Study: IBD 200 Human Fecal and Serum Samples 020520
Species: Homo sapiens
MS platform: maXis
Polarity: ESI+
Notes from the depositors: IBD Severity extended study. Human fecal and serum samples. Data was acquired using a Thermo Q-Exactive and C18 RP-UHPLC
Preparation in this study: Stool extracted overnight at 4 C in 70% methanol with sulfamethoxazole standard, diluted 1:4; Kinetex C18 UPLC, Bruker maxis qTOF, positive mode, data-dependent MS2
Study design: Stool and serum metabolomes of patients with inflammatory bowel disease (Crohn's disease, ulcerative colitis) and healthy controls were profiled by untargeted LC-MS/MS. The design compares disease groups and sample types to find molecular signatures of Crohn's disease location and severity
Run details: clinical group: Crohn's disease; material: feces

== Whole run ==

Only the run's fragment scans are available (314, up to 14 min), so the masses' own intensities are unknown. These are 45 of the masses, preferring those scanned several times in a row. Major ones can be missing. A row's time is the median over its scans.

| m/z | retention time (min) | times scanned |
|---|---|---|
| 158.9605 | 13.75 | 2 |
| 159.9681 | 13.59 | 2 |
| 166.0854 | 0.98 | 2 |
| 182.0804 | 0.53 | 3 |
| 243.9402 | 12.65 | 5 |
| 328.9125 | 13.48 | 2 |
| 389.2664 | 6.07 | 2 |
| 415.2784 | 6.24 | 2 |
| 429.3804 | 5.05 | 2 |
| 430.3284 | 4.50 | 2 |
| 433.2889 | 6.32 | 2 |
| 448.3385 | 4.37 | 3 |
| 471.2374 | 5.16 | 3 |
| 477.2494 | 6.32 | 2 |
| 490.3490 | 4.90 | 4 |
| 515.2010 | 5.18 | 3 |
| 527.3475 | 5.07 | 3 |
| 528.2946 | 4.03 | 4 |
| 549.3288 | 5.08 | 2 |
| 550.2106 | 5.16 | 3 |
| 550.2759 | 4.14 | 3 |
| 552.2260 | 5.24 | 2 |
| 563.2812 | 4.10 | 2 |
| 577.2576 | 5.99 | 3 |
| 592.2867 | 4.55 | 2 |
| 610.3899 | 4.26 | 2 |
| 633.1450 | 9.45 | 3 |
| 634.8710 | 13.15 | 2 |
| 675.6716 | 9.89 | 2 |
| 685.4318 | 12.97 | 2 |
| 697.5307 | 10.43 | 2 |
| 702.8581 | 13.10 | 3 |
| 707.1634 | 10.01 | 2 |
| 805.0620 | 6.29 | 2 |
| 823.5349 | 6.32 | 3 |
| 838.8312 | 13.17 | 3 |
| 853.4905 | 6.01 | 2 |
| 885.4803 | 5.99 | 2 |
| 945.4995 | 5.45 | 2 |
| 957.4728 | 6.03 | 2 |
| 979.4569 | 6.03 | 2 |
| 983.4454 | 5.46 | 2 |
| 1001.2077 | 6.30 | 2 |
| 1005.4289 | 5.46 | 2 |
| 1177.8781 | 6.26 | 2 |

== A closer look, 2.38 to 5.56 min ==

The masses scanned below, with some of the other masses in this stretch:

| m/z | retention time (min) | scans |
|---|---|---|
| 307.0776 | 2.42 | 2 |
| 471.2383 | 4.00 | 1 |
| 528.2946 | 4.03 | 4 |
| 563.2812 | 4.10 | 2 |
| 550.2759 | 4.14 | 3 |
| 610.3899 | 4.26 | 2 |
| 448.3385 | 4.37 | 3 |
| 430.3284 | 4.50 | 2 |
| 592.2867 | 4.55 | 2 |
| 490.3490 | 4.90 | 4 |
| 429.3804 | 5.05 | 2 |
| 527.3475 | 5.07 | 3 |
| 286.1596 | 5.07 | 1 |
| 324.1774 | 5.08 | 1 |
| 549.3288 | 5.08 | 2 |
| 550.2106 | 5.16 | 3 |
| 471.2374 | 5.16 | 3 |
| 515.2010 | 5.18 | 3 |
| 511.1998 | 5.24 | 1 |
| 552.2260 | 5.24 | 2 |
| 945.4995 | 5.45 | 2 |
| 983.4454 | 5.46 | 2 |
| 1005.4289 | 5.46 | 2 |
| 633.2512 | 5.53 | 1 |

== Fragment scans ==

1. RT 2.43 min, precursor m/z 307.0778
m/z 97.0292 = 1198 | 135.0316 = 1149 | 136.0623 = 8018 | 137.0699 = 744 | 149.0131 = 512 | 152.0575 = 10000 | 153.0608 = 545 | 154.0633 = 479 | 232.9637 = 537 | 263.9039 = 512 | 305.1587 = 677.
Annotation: Low-mass fragments fit 136.0623 C5H6N5+, 97.0292 C5H5O2+. Commonly read as 136.0623 (protonated adenine), though other structures fit.

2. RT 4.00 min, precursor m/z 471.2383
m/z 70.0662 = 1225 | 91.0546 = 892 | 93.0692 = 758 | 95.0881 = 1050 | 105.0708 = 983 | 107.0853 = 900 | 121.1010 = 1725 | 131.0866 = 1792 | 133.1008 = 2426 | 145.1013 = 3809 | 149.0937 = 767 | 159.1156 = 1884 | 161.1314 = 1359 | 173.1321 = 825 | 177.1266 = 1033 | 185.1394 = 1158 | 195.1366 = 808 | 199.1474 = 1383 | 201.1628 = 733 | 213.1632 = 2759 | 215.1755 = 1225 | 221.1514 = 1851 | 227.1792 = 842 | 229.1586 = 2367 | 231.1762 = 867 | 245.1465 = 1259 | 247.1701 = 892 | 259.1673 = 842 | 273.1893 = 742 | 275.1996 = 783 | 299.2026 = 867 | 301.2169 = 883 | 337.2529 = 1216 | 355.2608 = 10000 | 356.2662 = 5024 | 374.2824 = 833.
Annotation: Low-mass fragments fit 145.1013 C11H13+, 131.0866 C10H11+, 121.1010 C9H13+, 107.0853 C8H11+, 105.0708 C8H9+, 91.0546 C7H7+.

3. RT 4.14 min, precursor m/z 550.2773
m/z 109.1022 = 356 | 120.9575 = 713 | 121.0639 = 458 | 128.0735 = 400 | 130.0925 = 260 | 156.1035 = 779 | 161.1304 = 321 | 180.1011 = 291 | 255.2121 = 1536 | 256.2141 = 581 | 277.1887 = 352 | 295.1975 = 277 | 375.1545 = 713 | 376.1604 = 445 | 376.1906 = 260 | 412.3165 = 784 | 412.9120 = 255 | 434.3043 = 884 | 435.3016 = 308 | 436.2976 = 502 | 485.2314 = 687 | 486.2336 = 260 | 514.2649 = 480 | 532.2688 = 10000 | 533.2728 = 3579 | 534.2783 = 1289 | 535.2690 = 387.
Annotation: Composition C27H45NNaO7S+; not identified further. This ion alone may not settle the call.

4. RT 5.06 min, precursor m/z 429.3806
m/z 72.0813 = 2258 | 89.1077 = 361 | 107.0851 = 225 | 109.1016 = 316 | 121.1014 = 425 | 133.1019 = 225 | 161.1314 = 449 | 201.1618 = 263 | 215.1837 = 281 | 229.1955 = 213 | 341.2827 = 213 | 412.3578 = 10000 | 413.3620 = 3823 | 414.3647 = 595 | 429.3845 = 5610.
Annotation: Ion formula probably C28H49N2O+. (p = 0.65).
Candidates for C28H48N2O [M+H]+, with the chance of each: CC(CCC(=O)NCCCCN)C1CCC2C3CCC4CC=CCC4(C)C3CCC12C (in silico) (13%); none of these (87%)
Assigned peaks: 429.3845 = precursor; 412.3578 = C28H46NO+ loss of NH3; 121.1014 = C9H13+; 72.0813 = C4H10N+

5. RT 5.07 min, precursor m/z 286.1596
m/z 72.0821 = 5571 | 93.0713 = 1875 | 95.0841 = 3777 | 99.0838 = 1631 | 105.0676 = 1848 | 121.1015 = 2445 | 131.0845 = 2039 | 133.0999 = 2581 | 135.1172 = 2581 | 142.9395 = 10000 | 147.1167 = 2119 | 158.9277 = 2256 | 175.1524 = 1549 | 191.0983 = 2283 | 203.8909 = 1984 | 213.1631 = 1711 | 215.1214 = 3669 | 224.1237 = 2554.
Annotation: Low-mass fragments fit 147.1167 C11H15+, 135.1172 C10H15+, 121.1015 C9H13+.

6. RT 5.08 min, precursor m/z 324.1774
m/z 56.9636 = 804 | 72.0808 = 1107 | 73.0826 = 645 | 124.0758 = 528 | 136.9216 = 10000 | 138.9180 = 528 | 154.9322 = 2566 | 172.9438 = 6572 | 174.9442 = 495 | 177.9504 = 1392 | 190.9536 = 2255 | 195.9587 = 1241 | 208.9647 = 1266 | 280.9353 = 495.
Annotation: Low-mass fragments fit 124.0758 C7H10NO+, 72.0808 C4H10N+.

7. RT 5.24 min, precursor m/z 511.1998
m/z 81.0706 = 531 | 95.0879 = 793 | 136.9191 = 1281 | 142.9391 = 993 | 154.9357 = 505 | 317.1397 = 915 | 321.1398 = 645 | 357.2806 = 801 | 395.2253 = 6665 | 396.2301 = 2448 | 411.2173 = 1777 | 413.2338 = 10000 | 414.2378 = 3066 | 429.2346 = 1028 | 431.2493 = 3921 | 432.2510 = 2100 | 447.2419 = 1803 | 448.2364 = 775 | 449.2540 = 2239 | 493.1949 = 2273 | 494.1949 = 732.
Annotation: Precursor loses H2O to 493.1949. Low-mass fragments fit 81.0706 C6H9+.

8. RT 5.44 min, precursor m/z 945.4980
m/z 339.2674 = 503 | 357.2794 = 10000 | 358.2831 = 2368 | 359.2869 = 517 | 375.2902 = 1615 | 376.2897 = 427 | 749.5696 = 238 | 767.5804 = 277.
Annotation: Tentatively Ursodeoxycholic acid 3-sulfate, CC(CCC(=O)O)C1CCC2C3C(O)CC4CC(OS(=O)(=O)O)CCC4(C)C3CCC12C or a related isomer (C24H40O7S, [2M+H]+). This ion alone may not settle the call. (p = 0.53).
Assigned peaks: 375.2902 = C24H39O3+; 357.2794 = C24H37O2+

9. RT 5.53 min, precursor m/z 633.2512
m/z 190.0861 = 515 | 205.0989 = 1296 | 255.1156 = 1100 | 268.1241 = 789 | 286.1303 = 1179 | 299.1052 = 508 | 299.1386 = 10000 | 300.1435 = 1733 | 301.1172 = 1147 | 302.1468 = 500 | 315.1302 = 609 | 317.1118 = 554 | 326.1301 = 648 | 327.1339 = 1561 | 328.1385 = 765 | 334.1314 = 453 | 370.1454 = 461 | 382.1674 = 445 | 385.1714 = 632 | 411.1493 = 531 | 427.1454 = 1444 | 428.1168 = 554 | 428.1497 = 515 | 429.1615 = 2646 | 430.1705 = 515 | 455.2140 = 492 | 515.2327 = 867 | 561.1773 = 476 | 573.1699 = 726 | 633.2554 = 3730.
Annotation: Ion formula probably C33H37N4O9+. (p = 0.66).
Assigned peaks: 633.2554 = precursor; 429.1615 = C17H25N4O9+; 382.1674 = C22H24NO5+; 370.1454 = C24H20NO3+; 327.1339 = C18H19N2O4+; 326.1301 = C21H16N3O+; 315.1302 = C12H19N4O6+; 301.1172 = C13H19NO7+•; 299.1386 = C14H21NO6+•; 286.1303 = C13H20NO6+; 190.0861 = C11H12NO2+

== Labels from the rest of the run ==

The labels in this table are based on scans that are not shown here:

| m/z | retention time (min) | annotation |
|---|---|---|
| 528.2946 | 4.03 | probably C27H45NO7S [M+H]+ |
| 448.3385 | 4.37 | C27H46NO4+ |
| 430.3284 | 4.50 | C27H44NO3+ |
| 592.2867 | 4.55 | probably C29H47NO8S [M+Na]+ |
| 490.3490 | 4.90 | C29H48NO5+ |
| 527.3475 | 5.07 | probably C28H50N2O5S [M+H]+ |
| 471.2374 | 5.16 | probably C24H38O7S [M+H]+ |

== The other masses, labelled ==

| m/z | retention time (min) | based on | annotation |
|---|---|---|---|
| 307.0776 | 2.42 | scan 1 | no label |
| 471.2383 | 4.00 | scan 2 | no label |
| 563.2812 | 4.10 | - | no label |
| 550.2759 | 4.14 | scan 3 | probably C27H45NNaO7S+ |
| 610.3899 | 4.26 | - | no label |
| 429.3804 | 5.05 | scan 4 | tentatively C28H49N2O+ |
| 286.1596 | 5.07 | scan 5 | no label |
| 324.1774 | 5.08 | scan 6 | no label |
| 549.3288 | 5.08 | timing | probably [M+Na]+ of the molecule that gives 527.3475 (C28H50N2O5S) |
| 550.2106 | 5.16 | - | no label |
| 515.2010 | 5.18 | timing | probably [M+2Na-H]+ of the molecule that gives 471.2374 (C24H38O7S) |
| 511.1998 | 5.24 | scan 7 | no label |
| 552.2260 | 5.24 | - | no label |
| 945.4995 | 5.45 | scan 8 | tentatively Ursodeoxycholic acid 3-sulfate or an isomer, C24H40O7S [2M+H]+ |
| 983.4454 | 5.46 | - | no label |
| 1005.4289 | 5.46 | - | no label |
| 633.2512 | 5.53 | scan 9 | tentatively C33H37N4O9+ |

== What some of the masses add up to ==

- At 5.07 min, 2 masses probably come from one molecule, C28H50N2O5S: 527.3475 [M+H]+ and 549.3288 [M+Na]+.
- At 5.16 min, 2 masses probably come from one molecule, C24H38O7S: 471.2374 [M+H]+ and 515.2010 [M+2Na-H]+.